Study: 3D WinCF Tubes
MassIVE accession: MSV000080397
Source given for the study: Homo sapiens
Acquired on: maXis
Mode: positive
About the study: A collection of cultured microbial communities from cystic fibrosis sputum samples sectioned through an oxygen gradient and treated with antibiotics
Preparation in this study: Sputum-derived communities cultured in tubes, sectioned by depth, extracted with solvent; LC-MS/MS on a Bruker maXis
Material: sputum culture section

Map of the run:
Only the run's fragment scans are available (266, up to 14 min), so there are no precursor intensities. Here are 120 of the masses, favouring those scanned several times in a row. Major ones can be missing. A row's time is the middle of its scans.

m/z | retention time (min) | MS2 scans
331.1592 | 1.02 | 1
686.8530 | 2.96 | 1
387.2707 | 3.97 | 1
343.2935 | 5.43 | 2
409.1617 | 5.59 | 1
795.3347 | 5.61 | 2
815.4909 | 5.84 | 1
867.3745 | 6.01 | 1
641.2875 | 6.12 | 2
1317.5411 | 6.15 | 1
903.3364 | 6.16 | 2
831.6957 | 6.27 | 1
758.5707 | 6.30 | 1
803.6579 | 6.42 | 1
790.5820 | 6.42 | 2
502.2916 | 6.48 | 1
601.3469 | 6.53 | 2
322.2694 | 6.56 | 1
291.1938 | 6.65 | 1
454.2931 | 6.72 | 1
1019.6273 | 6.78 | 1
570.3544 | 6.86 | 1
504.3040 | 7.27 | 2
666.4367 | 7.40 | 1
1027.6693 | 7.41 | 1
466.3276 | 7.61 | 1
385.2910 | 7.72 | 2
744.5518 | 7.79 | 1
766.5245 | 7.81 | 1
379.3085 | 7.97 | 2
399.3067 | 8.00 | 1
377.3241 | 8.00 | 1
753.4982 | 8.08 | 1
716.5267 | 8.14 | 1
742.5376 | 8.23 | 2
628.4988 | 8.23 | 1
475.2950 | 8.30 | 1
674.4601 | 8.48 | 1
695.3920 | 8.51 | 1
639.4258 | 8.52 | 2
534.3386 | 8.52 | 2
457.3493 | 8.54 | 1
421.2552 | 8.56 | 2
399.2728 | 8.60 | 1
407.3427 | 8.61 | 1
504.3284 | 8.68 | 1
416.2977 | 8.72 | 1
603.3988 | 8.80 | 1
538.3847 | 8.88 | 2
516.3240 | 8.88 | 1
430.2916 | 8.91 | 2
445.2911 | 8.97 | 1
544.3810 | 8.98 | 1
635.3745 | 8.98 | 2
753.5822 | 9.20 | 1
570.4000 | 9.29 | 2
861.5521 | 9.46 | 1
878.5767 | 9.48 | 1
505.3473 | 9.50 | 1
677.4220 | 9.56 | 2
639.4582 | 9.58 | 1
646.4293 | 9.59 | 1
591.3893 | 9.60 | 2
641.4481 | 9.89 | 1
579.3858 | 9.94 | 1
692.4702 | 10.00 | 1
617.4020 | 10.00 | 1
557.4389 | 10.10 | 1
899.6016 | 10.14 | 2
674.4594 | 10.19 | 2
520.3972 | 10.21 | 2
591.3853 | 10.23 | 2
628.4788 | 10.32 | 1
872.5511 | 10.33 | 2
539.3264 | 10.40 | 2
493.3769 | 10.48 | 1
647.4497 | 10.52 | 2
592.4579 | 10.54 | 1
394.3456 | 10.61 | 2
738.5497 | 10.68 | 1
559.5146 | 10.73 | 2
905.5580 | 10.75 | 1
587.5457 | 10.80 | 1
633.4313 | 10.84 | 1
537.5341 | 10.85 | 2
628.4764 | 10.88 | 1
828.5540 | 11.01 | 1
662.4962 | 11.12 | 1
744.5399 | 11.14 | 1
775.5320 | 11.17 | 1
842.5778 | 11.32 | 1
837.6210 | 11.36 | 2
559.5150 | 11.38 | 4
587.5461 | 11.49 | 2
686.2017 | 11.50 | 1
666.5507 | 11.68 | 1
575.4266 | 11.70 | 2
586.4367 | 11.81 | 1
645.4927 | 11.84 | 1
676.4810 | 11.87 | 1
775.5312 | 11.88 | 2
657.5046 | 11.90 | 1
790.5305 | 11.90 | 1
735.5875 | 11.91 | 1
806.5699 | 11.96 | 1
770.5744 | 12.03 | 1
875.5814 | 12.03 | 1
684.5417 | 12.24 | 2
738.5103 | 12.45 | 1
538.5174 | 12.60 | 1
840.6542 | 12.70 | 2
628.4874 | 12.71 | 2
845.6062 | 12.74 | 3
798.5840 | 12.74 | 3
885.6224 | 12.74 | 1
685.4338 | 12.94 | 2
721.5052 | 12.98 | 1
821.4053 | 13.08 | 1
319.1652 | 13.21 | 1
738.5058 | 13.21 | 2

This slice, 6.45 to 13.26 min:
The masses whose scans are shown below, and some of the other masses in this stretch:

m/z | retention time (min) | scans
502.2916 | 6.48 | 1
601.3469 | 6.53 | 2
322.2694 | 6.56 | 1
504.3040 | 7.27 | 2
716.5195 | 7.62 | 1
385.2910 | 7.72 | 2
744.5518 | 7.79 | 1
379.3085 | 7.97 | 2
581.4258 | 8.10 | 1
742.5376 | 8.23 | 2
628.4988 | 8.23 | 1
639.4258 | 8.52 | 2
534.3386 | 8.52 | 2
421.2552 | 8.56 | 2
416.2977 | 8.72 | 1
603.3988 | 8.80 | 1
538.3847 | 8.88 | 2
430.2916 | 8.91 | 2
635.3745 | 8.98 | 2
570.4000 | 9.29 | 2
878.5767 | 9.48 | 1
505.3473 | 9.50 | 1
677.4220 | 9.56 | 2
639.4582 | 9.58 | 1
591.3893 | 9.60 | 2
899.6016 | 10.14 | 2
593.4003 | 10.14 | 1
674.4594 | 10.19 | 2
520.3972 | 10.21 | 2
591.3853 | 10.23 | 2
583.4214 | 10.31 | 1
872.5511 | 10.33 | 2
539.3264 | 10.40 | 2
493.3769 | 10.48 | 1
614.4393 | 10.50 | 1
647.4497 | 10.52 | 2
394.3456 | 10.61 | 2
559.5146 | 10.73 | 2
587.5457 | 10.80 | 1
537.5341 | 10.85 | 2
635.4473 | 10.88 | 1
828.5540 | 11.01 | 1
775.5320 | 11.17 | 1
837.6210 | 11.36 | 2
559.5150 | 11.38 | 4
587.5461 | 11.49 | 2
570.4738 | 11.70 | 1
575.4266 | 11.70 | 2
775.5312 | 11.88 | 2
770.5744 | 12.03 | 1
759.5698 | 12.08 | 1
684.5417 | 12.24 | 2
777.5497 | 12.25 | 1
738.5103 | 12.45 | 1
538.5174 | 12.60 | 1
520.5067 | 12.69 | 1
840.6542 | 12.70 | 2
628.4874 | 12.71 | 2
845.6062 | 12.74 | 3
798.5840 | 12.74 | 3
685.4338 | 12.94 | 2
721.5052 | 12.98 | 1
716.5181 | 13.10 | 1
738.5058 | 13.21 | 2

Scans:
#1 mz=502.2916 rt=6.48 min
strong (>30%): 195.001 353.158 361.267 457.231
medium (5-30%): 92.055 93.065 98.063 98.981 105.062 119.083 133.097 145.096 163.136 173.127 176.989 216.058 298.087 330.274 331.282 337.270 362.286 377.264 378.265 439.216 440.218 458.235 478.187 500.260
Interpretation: Ion formula probably C23H46NNaO7P+. This ion alone may not settle the call.
Annotated peaks: 457.231 C21H39NaO7P+ (C2H7N lost); 377.264 C21H38NaO4+; 361.267 C21H38NaO3+; 331.282 C19H39O4+; 330.274 C20H37NNaO+; 195.001 C3H9NaO6P+

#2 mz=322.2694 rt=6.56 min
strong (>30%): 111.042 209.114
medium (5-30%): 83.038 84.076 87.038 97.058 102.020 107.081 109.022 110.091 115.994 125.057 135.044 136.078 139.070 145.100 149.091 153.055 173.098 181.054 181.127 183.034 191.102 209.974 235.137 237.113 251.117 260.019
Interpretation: Ion formula probably C18H37NNaO2+. This ion alone may not settle the call. Some main peaks are unassigned, so the spectrum may be mixed.

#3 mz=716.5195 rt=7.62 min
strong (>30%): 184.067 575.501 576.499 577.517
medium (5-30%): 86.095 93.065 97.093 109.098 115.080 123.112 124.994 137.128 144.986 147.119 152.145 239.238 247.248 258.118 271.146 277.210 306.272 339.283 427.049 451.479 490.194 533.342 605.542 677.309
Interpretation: Level 3: PE 34:2 | C39H74NO8P | [M+H]+.
Annotated peaks: 577.517 C37H69O4+; 576.499 C36H66NO4+; 575.501 C37H67O4+; 239.238 C16H31O+

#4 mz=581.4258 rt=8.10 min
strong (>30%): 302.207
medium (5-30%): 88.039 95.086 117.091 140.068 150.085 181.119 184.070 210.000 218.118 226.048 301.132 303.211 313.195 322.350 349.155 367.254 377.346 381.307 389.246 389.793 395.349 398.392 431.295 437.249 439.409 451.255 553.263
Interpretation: Low-mass fragments fit 95.086 C7H11+, 88.039 C3H6NO2+.

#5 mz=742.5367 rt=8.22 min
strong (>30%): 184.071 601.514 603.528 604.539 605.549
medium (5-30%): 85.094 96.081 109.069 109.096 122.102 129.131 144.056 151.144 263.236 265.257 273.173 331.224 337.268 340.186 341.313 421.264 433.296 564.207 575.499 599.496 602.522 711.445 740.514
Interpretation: Ion formula C41H77NO8P+; adduct and structure open. Class: Glycerophospholipids.
Annotated peaks: 605.549 C39H73O4+; 602.522 C35H73NO4P+; 601.514 C39H69O4+; 575.499 C37H67O4+; 433.296 C26H41O5+; 340.186 C14H31NO6P+; 331.224 C21H31O3+; 263.236 C18H31O+; 96.081 C6H10N+

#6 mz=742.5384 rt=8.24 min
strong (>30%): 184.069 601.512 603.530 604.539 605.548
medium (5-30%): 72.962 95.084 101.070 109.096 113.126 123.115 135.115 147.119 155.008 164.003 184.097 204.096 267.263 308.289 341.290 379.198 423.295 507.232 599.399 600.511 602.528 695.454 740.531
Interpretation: Ion formula C41H77NO8P+; adduct and structure open. Class: Glycerophospholipids.
Annotated peaks: 605.548 C39H73O4+; 603.530 C39H71O4+; 600.511 C35H71NO4P+; 184.097 C9H14NO3+; 135.115 C10H15+; 95.084 C7H11+

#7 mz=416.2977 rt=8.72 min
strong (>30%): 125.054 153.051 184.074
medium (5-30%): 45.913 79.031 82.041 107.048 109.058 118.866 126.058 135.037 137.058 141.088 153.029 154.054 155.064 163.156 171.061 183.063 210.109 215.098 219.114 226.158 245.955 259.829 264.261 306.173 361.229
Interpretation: Low-mass fragments fit 163.156 C6H19N4O+.

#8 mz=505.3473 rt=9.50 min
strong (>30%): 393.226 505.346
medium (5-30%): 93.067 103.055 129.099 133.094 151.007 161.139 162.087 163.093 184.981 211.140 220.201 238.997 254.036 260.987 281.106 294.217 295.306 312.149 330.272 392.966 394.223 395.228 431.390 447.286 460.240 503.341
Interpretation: Low-mass fragments fit 161.139 C6H17N4O+, 103.055 C8H7+.

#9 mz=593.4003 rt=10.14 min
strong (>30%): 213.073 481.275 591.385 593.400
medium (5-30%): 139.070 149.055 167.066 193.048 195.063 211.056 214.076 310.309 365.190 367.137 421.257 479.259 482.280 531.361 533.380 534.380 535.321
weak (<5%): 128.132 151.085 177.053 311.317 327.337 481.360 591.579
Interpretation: Likely formula C32H58O8 ([M+Na]+, ion C32H58NaO8+).
Annotated peaks: 593.400 C32H58NaO8+ precursor; 535.321 C28H48NaO8+ (C4H10 lost); 533.380 C30H54NaO6+ (C2H4O2 lost); 531.361 C30H52NaO6+ (C2H6O2 lost); 481.275 C24H42NaO8+; 479.259 C24H40NaO8+; 421.257 C22H38NaO6+; 367.137 C16H24NaO8+; 365.190 C18H30NaO6+; 211.056 C8H12NaO5+; 177.053 C10H9O3+; 167.066 C7H12NaO3+
Candidates for C32H58O8 [M+Na]+, with the chance of each: 0.48 tris(2-ethylhexyl) 2-acetyloxypropane-1,2,3-tricarboxylate, CCCCC(CC)COC(=O)CC(CC(=O)OCC(CC)CCCC)(OC(C)=O)C(=O)OCC(CC)CCCC; 0.03 CC(=O)OC(CC(=O)OCCCCCC(C)C)(CC(=O)OCCCCCC(C)C)C(=O)OCCCCCC(C)C; 0.49 not listed

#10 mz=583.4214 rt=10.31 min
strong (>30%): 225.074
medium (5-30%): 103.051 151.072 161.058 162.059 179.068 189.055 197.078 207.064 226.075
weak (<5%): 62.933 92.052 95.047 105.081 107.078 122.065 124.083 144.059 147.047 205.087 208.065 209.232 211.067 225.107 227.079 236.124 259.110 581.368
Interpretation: Ion formula probably C33H59O8+. This ion alone may not settle the call.
Annotated peaks: 259.110 C19H15O+; 225.074 C11H13O5+; 207.064 C11H11O4+; 205.087 C12H13O3+; 189.055 C11H9O3+; 161.058 C10H9O2+; 95.047 C6H7O+

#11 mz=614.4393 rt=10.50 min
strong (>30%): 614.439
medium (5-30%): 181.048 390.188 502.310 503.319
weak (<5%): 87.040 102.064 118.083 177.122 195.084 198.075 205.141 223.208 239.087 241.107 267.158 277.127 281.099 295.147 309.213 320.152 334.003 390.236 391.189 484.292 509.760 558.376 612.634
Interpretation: Losses from the precursor: C4H8 to 558.376.

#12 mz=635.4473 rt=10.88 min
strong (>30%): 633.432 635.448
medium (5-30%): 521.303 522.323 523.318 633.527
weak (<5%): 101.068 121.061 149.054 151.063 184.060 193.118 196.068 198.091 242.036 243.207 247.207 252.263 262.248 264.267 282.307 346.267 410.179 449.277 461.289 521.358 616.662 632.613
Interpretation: Ion formula probably C35H64NaO8+. This ion alone may not settle the call.

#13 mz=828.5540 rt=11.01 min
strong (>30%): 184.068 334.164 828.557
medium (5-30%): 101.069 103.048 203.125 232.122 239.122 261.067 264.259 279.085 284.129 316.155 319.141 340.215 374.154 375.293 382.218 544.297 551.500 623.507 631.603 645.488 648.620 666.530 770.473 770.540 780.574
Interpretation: Ion formula probably C48H79NO8P+.
Annotated peaks: 828.557 C48H79NO8P+ precursor; 770.540 C46H77NO6P+ (C2H2O2 lost); 770.473 C44H69NO8P+ (C4H10 lost); 551.500 C35H67O4+; 544.297 C27H47NO8P+; 374.154 C27H20NO+; 316.155 C18H22NO4+; 284.129 C17H18NO3+

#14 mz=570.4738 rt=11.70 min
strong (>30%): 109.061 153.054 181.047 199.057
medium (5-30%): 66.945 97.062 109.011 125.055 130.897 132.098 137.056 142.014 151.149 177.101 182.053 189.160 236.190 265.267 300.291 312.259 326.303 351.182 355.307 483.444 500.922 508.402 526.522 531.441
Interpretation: Ion formula probably C33H64NO6+. Some main peaks are unassigned, so the spectrum may be mixed.

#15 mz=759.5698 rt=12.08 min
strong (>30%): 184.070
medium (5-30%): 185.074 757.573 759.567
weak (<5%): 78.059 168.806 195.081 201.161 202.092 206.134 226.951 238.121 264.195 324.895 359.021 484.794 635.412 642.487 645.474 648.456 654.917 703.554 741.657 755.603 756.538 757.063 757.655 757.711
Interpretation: Ion formula C42H81NO8P+; adduct and structure open. What was isolated is the M+1 isotope of that ion.

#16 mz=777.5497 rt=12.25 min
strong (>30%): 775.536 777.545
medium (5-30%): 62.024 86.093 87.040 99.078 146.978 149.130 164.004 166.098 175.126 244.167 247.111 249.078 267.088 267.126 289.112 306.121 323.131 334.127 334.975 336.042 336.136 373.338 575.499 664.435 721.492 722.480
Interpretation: Unassigned.

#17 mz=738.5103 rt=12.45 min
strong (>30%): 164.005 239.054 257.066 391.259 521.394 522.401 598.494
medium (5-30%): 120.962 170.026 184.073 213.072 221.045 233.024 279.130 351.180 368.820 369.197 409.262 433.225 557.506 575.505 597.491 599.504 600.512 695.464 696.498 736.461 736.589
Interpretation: Ion formula probably C39H74NNaO8P+. This scan alone may not settle the call.
Annotated peaks: 696.498 C39H71NO7P+; 695.464 C37H69NaO8P+ (C2H5N lost); 575.505 C37H67O4+; 557.506 C34H70O3P+; 521.394 C28H58O6P+; 221.045 C11H9O5+; 213.072 C8H14NaO5+

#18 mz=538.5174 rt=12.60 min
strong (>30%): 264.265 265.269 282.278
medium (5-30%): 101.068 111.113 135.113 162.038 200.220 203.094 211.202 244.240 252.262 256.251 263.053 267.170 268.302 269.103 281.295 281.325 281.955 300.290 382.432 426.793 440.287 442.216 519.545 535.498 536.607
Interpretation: The fragments point to ceramide: Cer 18:1;O2/16:0, C34H67NO3, [M+H]+.
Annotated peaks: 300.290 C18H38NO2+; 282.278 C18H36NO+

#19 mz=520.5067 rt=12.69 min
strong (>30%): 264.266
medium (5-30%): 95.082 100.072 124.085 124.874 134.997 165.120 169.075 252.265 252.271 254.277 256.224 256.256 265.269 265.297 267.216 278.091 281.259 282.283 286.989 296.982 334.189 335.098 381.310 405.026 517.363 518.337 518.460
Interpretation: Lipid: Cer 18:1;O2/16:0 (C34H67NO3, [M+H-H2O]+).
Annotated peaks: 264.266 C18H34N+; 256.224 C15H30NO2+

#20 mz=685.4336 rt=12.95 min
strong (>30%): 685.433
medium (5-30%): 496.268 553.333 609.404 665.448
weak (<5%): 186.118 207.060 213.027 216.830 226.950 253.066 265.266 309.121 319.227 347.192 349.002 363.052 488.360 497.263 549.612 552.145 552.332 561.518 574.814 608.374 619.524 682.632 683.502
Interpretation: Ion formula C42H63NaO4P+; adduct and structure open. This ion alone may not settle the call.

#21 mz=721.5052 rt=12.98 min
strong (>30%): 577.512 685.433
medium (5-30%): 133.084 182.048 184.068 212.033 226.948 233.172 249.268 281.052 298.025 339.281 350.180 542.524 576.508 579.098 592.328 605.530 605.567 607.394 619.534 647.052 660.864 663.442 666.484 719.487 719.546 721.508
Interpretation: Ion formula probably C44H70N2O4P+. This ion alone may not settle the call.

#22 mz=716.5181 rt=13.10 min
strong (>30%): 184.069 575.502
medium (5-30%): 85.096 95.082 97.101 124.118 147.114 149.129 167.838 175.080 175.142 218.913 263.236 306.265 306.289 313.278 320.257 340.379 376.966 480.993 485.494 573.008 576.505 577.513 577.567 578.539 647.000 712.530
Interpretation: Ion formula C39H75NO8P+; adduct and structure open.

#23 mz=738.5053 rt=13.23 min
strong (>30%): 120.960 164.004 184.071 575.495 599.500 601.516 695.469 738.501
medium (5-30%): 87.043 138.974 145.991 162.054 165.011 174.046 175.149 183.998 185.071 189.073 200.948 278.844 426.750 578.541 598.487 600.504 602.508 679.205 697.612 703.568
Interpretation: Ion formula probably C39H74NNaO8P+. This scan alone may not settle the call.
Annotated peaks: 738.501 C39H74NNaO8P+ precursor; 601.516 C37H70NaO4+; 599.500 C37H68NaO4+; 598.487 C33H70NNaO4P+; 189.073 C6H14NaO5+; 162.054 C9H8NO2+; 87.043 C4H7O2+

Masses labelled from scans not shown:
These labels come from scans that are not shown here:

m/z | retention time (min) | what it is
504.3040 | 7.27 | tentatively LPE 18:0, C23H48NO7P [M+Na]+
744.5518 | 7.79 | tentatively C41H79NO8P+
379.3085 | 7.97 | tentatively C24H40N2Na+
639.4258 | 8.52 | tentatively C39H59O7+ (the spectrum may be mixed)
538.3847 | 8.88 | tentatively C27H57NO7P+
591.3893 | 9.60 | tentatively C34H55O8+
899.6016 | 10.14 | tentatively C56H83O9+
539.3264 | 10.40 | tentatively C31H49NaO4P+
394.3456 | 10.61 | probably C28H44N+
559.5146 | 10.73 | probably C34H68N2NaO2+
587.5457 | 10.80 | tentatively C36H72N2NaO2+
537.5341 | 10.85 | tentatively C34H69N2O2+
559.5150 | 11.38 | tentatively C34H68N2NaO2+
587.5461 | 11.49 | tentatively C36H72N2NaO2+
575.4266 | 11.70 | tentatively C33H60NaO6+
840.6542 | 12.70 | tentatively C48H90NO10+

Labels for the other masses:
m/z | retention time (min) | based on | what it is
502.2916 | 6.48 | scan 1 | tentatively C23H46NNaO7P+
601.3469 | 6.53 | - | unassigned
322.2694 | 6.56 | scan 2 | tentatively C18H37NNaO2+ (the spectrum may be mixed)
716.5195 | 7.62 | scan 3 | PE 34:2, C39H74NO8P [M+H]+
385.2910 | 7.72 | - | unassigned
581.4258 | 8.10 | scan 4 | unassigned
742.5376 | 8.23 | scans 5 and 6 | C41H77NO8P+
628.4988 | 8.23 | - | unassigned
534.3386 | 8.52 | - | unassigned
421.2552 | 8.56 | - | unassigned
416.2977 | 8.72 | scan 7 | unassigned
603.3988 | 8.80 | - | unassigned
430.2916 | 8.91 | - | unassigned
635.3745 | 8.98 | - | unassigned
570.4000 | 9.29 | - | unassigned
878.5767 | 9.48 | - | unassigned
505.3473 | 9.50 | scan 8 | unassigned
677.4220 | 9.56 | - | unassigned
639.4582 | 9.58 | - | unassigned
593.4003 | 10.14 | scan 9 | probably C32H58O8 [M+Na]+
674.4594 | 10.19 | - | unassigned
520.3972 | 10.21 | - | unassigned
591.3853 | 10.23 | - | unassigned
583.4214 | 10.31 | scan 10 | tentatively C33H59O8+
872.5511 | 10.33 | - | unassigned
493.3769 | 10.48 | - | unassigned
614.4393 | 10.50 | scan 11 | unassigned
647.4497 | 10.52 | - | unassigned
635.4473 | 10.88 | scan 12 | tentatively C35H64NaO8+
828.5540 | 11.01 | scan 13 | tentatively C48H79NO8P+
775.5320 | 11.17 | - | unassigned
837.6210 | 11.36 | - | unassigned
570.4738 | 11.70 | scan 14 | tentatively C33H64NO6+ (the spectrum may be mixed)
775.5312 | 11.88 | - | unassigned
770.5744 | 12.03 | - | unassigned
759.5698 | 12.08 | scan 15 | perhaps an isotope peak of C42H81NO8P+
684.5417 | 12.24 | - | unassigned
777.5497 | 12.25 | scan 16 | unassigned
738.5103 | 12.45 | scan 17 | tentatively C39H74NNaO8P+
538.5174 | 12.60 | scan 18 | Cer 18:1;O2/16:0, C34H67NO3 [M+H]+
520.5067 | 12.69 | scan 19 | Cer 18:1;O2/16:0, C34H67NO3 [M+H-H2O]+
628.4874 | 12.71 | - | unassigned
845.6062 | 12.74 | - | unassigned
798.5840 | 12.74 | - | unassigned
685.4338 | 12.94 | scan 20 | probably C42H63NaO4P+
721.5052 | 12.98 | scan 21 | tentatively C44H70N2O4P+
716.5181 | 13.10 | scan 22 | probably C39H75NO8P+
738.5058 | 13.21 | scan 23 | tentatively C39H74NNaO8P+